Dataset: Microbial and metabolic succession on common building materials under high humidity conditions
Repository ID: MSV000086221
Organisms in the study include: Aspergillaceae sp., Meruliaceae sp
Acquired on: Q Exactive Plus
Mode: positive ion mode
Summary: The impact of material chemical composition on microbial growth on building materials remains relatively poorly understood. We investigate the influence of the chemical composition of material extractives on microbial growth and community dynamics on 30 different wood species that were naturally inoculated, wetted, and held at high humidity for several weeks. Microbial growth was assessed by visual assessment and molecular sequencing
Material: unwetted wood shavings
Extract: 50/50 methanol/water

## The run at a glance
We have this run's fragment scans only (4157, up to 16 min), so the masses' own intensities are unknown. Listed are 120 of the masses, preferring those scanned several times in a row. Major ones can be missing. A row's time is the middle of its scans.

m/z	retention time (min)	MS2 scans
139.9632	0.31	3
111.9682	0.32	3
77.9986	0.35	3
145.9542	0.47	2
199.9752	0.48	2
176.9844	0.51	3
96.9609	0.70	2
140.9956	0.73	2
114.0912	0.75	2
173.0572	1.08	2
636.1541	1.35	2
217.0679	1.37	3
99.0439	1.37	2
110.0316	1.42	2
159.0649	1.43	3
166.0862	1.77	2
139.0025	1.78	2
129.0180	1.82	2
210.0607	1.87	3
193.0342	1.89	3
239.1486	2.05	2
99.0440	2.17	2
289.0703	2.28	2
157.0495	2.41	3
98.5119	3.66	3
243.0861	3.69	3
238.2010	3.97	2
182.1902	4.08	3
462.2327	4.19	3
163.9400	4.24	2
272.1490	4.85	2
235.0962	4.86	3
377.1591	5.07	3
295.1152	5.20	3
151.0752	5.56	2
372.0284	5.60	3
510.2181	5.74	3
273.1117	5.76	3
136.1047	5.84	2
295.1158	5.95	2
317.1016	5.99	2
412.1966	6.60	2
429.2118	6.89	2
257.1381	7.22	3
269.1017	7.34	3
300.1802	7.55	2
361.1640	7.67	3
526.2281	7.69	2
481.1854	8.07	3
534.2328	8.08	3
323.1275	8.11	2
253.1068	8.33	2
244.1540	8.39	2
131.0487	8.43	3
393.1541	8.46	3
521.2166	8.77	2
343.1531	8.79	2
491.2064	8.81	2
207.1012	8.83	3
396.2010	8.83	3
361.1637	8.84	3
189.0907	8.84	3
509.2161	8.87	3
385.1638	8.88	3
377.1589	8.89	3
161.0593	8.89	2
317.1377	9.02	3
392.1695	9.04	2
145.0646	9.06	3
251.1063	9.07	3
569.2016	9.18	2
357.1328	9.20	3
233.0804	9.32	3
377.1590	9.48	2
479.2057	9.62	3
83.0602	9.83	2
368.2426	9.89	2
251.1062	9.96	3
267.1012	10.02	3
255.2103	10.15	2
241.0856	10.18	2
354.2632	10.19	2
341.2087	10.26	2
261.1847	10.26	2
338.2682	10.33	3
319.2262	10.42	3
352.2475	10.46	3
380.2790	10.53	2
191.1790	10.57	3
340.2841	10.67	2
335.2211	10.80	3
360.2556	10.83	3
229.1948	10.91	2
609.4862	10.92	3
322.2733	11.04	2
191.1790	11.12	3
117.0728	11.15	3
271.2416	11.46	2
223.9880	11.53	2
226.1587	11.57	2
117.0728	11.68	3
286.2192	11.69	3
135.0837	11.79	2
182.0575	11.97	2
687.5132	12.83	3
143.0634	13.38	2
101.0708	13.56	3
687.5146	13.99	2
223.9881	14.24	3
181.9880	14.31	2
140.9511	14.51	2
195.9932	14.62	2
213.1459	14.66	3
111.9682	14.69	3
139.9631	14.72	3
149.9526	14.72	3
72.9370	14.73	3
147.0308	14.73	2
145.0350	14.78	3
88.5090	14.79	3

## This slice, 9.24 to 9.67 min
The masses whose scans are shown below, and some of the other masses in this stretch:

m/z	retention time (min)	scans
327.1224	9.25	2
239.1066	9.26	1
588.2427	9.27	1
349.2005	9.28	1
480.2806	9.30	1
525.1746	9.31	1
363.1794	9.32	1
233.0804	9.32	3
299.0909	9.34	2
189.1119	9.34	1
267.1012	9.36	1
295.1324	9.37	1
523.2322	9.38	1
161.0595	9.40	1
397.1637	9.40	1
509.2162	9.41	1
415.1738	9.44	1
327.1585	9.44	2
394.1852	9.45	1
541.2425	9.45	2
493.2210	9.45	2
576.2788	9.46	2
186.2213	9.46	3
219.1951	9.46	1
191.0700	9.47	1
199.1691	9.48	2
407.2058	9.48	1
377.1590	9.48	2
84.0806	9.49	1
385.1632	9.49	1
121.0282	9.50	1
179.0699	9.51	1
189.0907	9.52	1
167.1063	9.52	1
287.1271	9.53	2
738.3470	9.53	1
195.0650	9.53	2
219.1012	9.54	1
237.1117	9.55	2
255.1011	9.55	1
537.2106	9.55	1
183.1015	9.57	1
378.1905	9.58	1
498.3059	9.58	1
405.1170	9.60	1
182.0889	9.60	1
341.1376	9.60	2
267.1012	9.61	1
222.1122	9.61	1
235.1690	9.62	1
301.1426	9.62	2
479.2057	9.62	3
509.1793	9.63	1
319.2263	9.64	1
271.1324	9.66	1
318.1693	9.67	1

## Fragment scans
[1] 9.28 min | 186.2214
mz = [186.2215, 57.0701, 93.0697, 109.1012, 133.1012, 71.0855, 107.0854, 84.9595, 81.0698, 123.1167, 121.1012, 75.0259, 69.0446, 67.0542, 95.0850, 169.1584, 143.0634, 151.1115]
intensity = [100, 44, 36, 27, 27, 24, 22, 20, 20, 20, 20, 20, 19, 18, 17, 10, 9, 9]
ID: Ion formula C12H28N+; adduct and structure open.

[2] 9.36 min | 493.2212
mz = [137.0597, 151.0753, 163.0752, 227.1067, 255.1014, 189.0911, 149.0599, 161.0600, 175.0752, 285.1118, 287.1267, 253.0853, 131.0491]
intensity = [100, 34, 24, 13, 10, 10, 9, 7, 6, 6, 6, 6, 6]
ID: Ion formula probably C29H33O7+.
Annotated peaks:
287.1267 = C17H19O4+
285.1118 = C17H17O4+
255.1014 = C16H15O3+
253.0853 = C16H13O3+
227.1067 = C15H15O2+
189.0911 = C12H13O2+
175.0752 = C11H11O2+
163.0752 = C10H11O2+
161.0600 = C10H9O2+
151.0753 = C9H11O2+
149.0599 = C9H9O2+
137.0597 = C8H9O2+
131.0491 = C9H7O+

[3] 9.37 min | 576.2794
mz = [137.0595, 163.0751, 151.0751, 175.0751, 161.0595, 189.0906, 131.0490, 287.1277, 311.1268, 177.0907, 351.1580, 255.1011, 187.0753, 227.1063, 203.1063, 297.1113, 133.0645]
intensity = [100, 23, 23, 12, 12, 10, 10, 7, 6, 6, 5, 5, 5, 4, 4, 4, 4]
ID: Tentatively COc1cc(CC(CO)C(CO)Cc2ccc(OC(CO)C(O)c3ccc(O)c(OC)c3)c(OC)c2)ccc1O or a related isomer (C30H38O10, [M+NH4]+).
Annotated peaks:
351.1580 = C22H23O4+
311.1268 = C19H19O4+
297.1113 = C18H17O4+
287.1277 = C17H19O4+
255.1011 = C16H15O3+
227.1063 = C15H15O2+
203.1063 = C13H15O2+
189.0906 = C12H13O2+
187.0753 = C12H11O2+
177.0907 = C11H13O2+
175.0751 = C11H11O2+
163.0751 = C10H11O2+
161.0595 = C10H9O2+
151.0751 = C9H11O2+
137.0595 = C8H9O2+
133.0645 = C9H9O+
131.0490 = C9H7O+
Chance of each structure for C30H38O10 [M+NH4]+:
COc1cc(CC(CO)C(CO)Cc2ccc(OC(CO)C(O)c3ccc(O)c(OC)c3)c(OC)c2)ccc1O 33%
not listed 67%

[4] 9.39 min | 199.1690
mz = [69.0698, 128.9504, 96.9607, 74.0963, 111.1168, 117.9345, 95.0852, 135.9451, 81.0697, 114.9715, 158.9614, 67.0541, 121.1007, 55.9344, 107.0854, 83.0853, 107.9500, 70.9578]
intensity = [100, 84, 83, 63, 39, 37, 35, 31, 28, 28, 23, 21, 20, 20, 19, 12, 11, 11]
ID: C12H23O2+; most likely C12H22O2 as [M+H]+. No structure assigned. Much of the strong signal is not assigned to this ion.

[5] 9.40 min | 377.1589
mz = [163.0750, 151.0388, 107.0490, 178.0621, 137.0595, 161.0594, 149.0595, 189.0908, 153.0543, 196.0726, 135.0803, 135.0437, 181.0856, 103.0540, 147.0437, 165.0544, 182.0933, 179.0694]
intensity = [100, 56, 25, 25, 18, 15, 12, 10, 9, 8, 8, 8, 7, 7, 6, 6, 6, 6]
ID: Ion formula C20H25O7+; adduct and structure open.
Annotated peaks:
189.0908 = C12H13O2+
181.0856 = C10H13O3+
179.0694 = C10H11O3+
178.0621 = C10H10O3+•
165.0544 = C9H9O3+
163.0750 = C10H11O2+
161.0594 = C10H9O2+
153.0543 = C8H9O3+
151.0388 = C8H7O3+
149.0595 = C9H9O2+
147.0437 = C9H7O2+
137.0595 = C8H9O2+
135.0803 = C9H11O+
135.0437 = C8H7O2+
107.0490 = C7H7O+
103.0540 = C8H7+

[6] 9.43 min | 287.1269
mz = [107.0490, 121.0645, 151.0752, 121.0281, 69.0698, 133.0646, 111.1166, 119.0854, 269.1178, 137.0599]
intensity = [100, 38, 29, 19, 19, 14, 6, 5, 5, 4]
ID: Ion formula C17H19O4+; adduct and structure open. Class: Benzene and substituted derivatives.
Annotated peaks:
269.1178 = C17H17O3+ (H2O lost)
151.0752 = C9H11O2+
137.0599 = C8H9O2+
133.0646 = C9H9O+
121.0645 = C8H9O+
121.0281 = C7H5O2+
119.0854 = C9H11+
107.0490 = C7H7O+
69.0698 = C5H9+

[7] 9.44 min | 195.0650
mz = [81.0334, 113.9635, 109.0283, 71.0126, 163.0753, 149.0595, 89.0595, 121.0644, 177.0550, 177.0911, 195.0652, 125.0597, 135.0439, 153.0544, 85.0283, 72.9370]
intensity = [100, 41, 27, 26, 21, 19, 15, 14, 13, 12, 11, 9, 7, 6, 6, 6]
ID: C10H11O4+; most likely C10H10O4 as [M+H]+. No structure assigned.
Annotated peaks:
195.0652 = precursor
177.0550 = C10H9O3+ (H2O lost)
153.0544 = C8H9O3+ (C2H2O lost)
149.0595 = C9H9O2+ (CH2O2 lost)
135.0439 = C8H7O2+ (C2H4O2 lost)
125.0597 = C7H9O2+ (C3H2O2 lost)
121.0644 = C8H9O+ (C2H2O3 lost)
109.0283 = C6H5O2+ (C4H6O2 lost)
85.0283 = C4H5O2+
81.0334 = C5H5O+
71.0126 = C3H3O2+

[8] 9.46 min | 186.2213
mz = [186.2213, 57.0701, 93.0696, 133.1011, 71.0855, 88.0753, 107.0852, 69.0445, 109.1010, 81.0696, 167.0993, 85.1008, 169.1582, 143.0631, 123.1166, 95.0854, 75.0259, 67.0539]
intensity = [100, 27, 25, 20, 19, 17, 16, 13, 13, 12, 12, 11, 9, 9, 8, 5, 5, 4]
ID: Ion formula C12H28N+; adduct and structure open.

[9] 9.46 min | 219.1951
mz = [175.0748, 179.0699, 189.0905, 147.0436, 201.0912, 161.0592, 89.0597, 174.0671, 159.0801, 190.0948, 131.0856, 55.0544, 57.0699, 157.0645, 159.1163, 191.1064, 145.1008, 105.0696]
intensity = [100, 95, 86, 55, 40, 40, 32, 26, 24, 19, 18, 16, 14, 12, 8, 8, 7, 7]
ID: Ion formula probably C12H27O3+. A better scan would help confirm this. Much of the strong signal is not assigned to this ion.

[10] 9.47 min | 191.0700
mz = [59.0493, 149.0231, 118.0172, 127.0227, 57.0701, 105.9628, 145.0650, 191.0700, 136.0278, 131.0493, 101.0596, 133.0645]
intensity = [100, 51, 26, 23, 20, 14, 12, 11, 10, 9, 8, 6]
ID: Ion formula C11H11O3+; adduct and structure open.
Annotated peaks:
191.0700 = precursor
149.0231 = C8H5O3+ (C3H6 lost)
145.0650 = C10H9O+ (CH2O2 lost)
133.0645 = C9H9O+ (C2H2O2 lost)
131.0493 = C9H7O+ (C2H4O2 lost)
59.0493 = C3H7O+
Chance of each structure for C11H12O4 [M+H-H2O]+:
Methyl ferulate, COC(=O)C=Cc1ccc(O)c(OC)c1 11%
not listed 89%

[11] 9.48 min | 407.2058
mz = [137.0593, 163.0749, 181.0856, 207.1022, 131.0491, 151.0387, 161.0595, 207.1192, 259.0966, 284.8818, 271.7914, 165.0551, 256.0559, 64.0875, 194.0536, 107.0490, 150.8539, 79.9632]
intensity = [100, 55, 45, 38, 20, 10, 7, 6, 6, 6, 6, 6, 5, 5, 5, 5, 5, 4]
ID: C22H31O7+; most likely C22H30O7 as [M+H]+. No structure assigned.
Annotated peaks:
259.0966 = C15H15O4+
207.1022 = C12H15O3+
181.0856 = C10H13O3+
165.0551 = C9H9O3+
163.0749 = C10H11O2+
161.0595 = C10H9O2+
151.0387 = C8H7O3+
137.0593 = C8H9O2+
131.0491 = C9H7O+
107.0490 = C7H7O+
Chance of each structure for C22H30O7 [M+H]+:
COc1cc(CCC(O)CC(O)CCc2cc(OC)c(O)c(OC)c2)ccc1O 10%
COc1cc(CC(CO)C(CO)Cc2cc(OC)c(OC)c(OC)c2)ccc1O (in silico) 7%
not listed 83%

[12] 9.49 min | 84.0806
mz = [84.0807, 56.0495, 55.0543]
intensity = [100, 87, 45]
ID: Ion formula C5H10N+; adduct and structure open.
Annotated peaks:
84.0807 = precursor
56.0495 = C3H6N+ (C2H4 lost)
55.0543 = C4H7+ (CH3N lost)

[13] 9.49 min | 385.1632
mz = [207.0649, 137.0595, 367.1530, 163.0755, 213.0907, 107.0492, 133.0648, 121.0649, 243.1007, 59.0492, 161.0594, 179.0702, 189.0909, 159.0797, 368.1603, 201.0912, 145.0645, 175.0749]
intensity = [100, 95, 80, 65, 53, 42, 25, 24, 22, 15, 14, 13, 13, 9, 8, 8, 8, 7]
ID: C22H25O6+; most likely C22H24O6 as [M+H]+. No structure assigned.
Annotated peaks:
367.1530 = C22H23O5+ (H2O lost)
243.1007 = C15H15O3+
213.0907 = C14H13O2+
207.0649 = C11H11O4+
201.0912 = C13H13O2+
189.0909 = C12H13O2+
179.0702 = C10H11O3+
175.0749 = C11H11O2+
163.0755 = C10H11O2+
161.0594 = C10H9O2+
159.0797 = C11H11O+
145.0645 = C10H9O+
137.0595 = C8H9O2+
133.0648 = C9H9O+
121.0649 = C8H9O+
107.0492 = C7H7O+
59.0492 = C3H7O+

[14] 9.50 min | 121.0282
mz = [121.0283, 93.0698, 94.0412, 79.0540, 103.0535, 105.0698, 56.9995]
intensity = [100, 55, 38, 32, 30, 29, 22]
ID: Ion formula probably C7H5O2+.

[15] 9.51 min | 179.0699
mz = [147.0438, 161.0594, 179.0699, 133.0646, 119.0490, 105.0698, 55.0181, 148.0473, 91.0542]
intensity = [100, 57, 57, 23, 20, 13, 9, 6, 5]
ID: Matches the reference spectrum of Coniferyl aldehyde. Formula C10H10O3, ion [M+H]+, structure COc1cc(C=CC=O)ccc1O. Stereochemistry is not determined.
Annotated peaks:
179.0699 = precursor
161.0594 = C10H9O2+ (H2O lost)
147.0438 = C9H7O2+ coumaroyl acylium
133.0646 = C9H9O+ (CH2O2 lost)
119.0490 = C8H7O+ (C2H4O2 lost)
105.0698 = C8H9+ (C2H2O3 lost)
91.0542 = C7H7+ benzyl/tropylium
55.0181 = C3H3O+

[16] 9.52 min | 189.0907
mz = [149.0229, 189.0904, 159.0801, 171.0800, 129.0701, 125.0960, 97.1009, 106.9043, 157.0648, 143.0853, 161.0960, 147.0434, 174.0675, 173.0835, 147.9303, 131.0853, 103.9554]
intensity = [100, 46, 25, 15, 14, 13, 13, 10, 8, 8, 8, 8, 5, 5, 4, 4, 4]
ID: Ion formula C12H13O2+; adduct and structure open.

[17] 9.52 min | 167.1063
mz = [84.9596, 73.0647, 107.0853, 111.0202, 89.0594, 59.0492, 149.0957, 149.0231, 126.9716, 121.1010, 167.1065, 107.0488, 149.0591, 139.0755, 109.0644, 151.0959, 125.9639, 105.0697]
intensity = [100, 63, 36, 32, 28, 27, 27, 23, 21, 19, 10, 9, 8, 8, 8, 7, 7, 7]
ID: Ion formula C10H15O2+; adduct and structure open.
Annotated peaks:
167.1065 = precursor
149.0957 = C10H13O+ (H2O lost)
139.0755 = C8H11O2+ (C2H4 lost)
121.1010 = C9H13+ (CH2O2 lost)
109.0644 = C7H9O+ (C3H6O lost)
107.0853 = C8H11+ (C2H4O2 lost)
107.0488 = C7H7O+ (C3H8O lost)
105.0697 = C8H9+ (C2H6O2 lost)
73.0647 = C4H9O+ (C6H6O lost)
59.0492 = C3H7O+

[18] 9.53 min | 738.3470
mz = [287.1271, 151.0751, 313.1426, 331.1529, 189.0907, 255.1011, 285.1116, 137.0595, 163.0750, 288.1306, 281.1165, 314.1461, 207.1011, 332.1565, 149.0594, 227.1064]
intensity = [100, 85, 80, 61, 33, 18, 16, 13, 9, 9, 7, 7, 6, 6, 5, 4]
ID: Tentatively Dihydrodehydrodiconiferyl alcohol, COc1cc(C2Oc3c(OC)cc(CCCO)cc3C2CO)ccc1O or a related isomer (C20H24O6, [2M+NH4]+). This ion alone may not settle the call.
Annotated peaks:
331.1529 = C19H23O5+
313.1426 = C19H21O4+
287.1271 = C17H19O4+
285.1116 = C17H17O4+
281.1165 = C18H17O3+
255.1011 = C16H15O3+
227.1064 = C15H15O2+
207.1011 = C12H15O3+
189.0907 = C12H13O2+
163.0750 = C10H11O2+
151.0751 = C9H11O2+
149.0594 = C9H9O2+
137.0595 = C8H9O2+

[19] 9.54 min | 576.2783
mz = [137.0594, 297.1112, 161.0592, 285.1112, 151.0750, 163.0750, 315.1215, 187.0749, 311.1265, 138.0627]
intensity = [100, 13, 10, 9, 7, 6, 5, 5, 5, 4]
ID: Tentatively COc1cc(CC(CO)C(CO)Cc2ccc(OC(CO)C(O)c3ccc(O)c(OC)c3)c(OC)c2)ccc1O or a related isomer (C30H38O10, [M+NH4]+).
Annotated peaks:
315.1215 = C18H19O5+
311.1265 = C19H19O4+
297.1112 = C18H17O4+
285.1112 = C17H17O4+
187.0749 = C12H11O2+
163.0750 = C10H11O2+
161.0592 = C10H9O2+
151.0750 = C9H11O2+
137.0594 = C8H9O2+
Chance of each structure for C30H38O10 [M+NH4]+:
COc1cc(CC(CO)C(CO)Cc2ccc(OC(CO)C(O)c3ccc(O)c(OC)c3)c(OC)c2)ccc1O 33%
not listed 67%

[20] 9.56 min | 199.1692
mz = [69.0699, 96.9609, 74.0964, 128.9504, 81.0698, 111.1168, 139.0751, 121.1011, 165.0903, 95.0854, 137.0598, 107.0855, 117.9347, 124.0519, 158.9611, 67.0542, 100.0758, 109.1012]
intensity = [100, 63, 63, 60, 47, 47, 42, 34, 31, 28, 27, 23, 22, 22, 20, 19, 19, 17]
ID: C12H23O2+; most likely C12H22O2 as [M+H]+. No structure assigned.

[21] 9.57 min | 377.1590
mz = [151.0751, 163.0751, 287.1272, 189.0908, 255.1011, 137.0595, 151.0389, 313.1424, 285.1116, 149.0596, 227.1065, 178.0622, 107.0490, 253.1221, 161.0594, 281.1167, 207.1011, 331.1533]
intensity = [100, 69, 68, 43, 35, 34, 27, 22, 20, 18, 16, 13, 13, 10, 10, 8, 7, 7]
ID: Ion formula C20H25O7+; adduct and structure open.
Annotated peaks:
331.1533 = C19H23O5+ (CH2O2 lost)
313.1424 = C19H21O4+ (CH2O2 + H2O lost)
287.1272 = C17H19O4+ (C3H6O3 lost)
285.1116 = C17H17O4+ (C3H8O3 lost)
281.1167 = C18H17O3+
255.1011 = C16H15O3+
253.1221 = C17H17O2+
227.1065 = C15H15O2+
207.1011 = C12H15O3+
189.0908 = C12H13O2+
178.0622 = C10H10O3+•
163.0751 = C10H11O2+
161.0594 = C10H9O2+
151.0751 = C9H11O2+
151.0389 = C8H7O3+
149.0596 = C9H9O2+
137.0595 = C8H9O2+
107.0490 = C7H7O+

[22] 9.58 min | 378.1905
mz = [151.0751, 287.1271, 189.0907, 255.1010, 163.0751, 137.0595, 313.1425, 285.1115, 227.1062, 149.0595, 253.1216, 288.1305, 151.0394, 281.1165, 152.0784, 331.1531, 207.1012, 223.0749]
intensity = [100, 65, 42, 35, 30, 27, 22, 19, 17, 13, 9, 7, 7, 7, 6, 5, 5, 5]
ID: Appears at about the same time as scan 18, and the two masses fit one molecule, C20H24O6, as [2M+NH4]+ there and [M+NH4]+ here. Tentatively Dihydrodehydrodiconiferyl alcohol, COc1cc(C2Oc3c(OC)cc(CCCO)cc3C2CO)ccc1O or a related isomer (C20H24O6, [M+NH4]+).
Annotated peaks:
331.1531 = C19H23O5+ (CH5NO lost)
313.1425 = C19H21O4+
287.1271 = C17H19O4+ (C3H9NO2 lost)
285.1115 = C17H17O4+
281.1165 = C18H17O3+
253.1216 = C17H17O2+
227.1062 = C15H15O2+
207.1012 = C12H15O3+
189.0907 = C12H13O2+
163.0751 = C10H11O2+
151.0751 = C9H11O2+
151.0394 = C8H7O3+
149.0595 = C9H9O2+
137.0595 = C8H9O2+
Chance of each structure for C20H24O6 [M+NH4]+:
Dihydrodehydrodiconiferyl alcohol, COc1cc(C2Oc3c(OC)cc(CCCO)cc3C2CO)ccc1O 35%
COc1cc(C2Oc3c(OC)cc(C(O)C(C)O)cc3C2C)ccc1O 6%
not listed 59%

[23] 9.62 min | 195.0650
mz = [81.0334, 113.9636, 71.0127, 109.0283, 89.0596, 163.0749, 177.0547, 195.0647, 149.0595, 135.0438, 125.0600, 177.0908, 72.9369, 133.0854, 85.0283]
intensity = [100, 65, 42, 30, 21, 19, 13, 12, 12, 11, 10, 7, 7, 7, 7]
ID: C10H11O4+; most likely C10H10O4 as [M+H]+. No structure assigned.
Annotated peaks:
195.0647 = precursor
177.0547 = C10H9O3+ (H2O lost)
149.0595 = C9H9O2+ (CH2O2 lost)
135.0438 = C8H7O2+ (C2H4O2 lost)
125.0600 = C7H9O2+ (C3H2O2 lost)
109.0283 = C6H5O2+ (C4H6O2 lost)
85.0283 = C4H5O2+
81.0334 = C5H5O+
71.0127 = C3H3O2+

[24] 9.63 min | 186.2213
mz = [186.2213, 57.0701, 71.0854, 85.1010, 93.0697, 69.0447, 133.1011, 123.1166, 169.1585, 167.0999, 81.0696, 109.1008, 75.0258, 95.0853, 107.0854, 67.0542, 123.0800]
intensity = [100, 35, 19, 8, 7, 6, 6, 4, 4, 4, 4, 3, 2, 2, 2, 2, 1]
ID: Ion formula C12H28N+; adduct and structure open.
Annotated peaks:
186.2213 = precursor
85.1010 = C6H13+
71.0854 = C5H11+
57.0701 = C4H9+

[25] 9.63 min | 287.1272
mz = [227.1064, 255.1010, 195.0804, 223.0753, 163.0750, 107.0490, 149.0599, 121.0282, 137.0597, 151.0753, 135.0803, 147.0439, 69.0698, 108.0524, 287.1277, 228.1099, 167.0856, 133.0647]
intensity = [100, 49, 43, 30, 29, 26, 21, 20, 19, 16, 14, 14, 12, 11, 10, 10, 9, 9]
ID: Ion formula C17H19O4+; adduct and structure open.
Annotated peaks:
287.1277 = precursor
255.1010 = C16H15O3+ (CH4O lost)
227.1064 = C15H15O2+ (C2H4O2 lost)
223.0753 = C15H11O2+
195.0804 = C14H11O+ (C3H8O3 lost)
167.0856 = C13H11+
163.0750 = C10H11O2+
151.0753 = C9H11O2+
149.0599 = C9H9O2+
147.0439 = C9H7O2+
137.0597 = C8H9O2+
135.0803 = C9H11O+
133.0647 = C9H9O+
121.0282 = C7H5O2+
107.0490 = C7H7O+
69.0698 = C5H9+

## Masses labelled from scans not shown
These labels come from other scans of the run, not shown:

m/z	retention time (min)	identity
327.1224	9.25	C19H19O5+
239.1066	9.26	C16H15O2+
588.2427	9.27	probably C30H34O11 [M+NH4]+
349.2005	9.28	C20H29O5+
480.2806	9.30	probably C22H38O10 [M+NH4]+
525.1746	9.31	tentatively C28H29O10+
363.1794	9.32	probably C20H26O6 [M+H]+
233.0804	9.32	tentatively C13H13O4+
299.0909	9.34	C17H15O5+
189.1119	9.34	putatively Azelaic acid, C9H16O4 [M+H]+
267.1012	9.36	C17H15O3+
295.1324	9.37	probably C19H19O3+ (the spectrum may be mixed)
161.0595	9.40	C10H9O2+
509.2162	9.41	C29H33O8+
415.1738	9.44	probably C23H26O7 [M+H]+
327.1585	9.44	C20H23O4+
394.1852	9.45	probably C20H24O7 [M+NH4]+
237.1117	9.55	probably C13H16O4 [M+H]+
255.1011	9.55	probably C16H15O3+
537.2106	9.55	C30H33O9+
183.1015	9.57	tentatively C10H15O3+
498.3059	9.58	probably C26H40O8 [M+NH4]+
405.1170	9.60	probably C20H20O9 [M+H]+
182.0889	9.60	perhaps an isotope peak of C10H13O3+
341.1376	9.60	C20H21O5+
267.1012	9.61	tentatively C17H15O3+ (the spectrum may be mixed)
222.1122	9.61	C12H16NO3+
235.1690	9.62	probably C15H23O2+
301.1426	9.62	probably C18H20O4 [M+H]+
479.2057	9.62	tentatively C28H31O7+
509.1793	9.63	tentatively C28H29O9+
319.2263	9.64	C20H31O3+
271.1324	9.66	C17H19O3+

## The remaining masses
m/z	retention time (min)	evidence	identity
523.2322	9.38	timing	probably [M+H-2H2O]+ of the molecule that gives 576.2788 (C30H38O10)
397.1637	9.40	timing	probably [M+H-H2O]+ of the molecule that gives 415.1738 (C23H26O7)
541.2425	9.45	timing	probably [M+H-H2O]+ of the molecule that gives 576.2788 (C30H38O10)
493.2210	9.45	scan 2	tentatively C29H33O7+
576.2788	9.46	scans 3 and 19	tentatively COc1cc(CC(CO)C(CO)Cc2ccc(OC(CO)C(O)c3ccc(O)c(OC)c3)c(OC)c2)ccc1O or an isomer, C30H38O10 [M+NH4]+
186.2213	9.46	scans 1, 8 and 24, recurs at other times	probably C12H28N+ (perhaps background, or a peak's tail)
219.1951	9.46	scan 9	tentatively C12H27O3+ (the spectrum may be mixed)
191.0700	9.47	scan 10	C11H11O3+
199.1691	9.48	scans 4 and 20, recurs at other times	probably C12H22O2 [M+H]+ (the spectrum may be mixed) (perhaps background, or a peak's tail)
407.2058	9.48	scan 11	probably C22H30O7 [M+H]+
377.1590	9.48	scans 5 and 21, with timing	probably [M+H]+ of the molecule that gives 394.1852 (C20H24O7)
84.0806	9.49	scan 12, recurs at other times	C5H10N+ (perhaps background, or a peak's tail)
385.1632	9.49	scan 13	probably C22H24O6 [M+H]+
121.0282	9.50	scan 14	tentatively C7H5O2+
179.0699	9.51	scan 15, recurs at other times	putatively Coniferyl aldehyde, C10H10O3 [M+H]+ (perhaps background, or a peak's tail)
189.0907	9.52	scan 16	probably C12H13O2+
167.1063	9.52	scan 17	C10H15O2+
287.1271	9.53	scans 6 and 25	C17H19O4+
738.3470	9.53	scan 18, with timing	probably [2M+NH4]+ of the molecule that gives 378.1905 (tentatively Dihydrodehydrodiconiferyl alcohol or an isomer)
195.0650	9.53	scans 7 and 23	probably C10H10O4 [M+H]+
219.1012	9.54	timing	probably [M+H-H2O]+ of the molecule that gives 237.1117 (C13H16O4)
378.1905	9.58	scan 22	tentatively Dihydrodehydrodiconiferyl alcohol or an isomer, C20H24O6 [M+NH4]+
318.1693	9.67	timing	probably [M+NH4]+ of the molecule that gives 301.1426 (C18H20O4)

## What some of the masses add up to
- At 9.44 min, 2 masses probably come from one molecule, C23H26O7: 415.1738 [M+H]+ and 397.1637 [M+H-H2O]+.
- At 9.45 min, 2 masses probably come from one molecule, C20H24O7: 394.1852 [M+NH4]+ and 377.1590 [M+H]+.
- At 9.46 min, 3 masses probably come from one molecule, tentatively COc1cc(CC(CO)C(CO)Cc2ccc(OC(CO)C(O)c3ccc(O)c(OC)c3)c(OC)c2)ccc1O or an isomer (C30H38O10): 576.2788 [M+NH4]+, 541.2425 [M+H-H2O]+ and 523.2322 [M+H-2H2O]+.
- At 9.55 min, 2 masses probably come from one molecule, C13H16O4: 237.1117 [M+H]+ and 219.1012 [M+H-H2O]+.
- At 9.58 min, 2 masses probably come from one molecule, tentatively Dihydrodehydrodiconiferyl alcohol or an isomer (C20H24O6): 378.1905 [M+NH4]+ and 738.3470 [2M+NH4]+.
- At 9.62 min, 2 masses probably come from one molecule, C18H20O4: 301.1426 [M+H]+ and 318.1693 [M+NH4]+.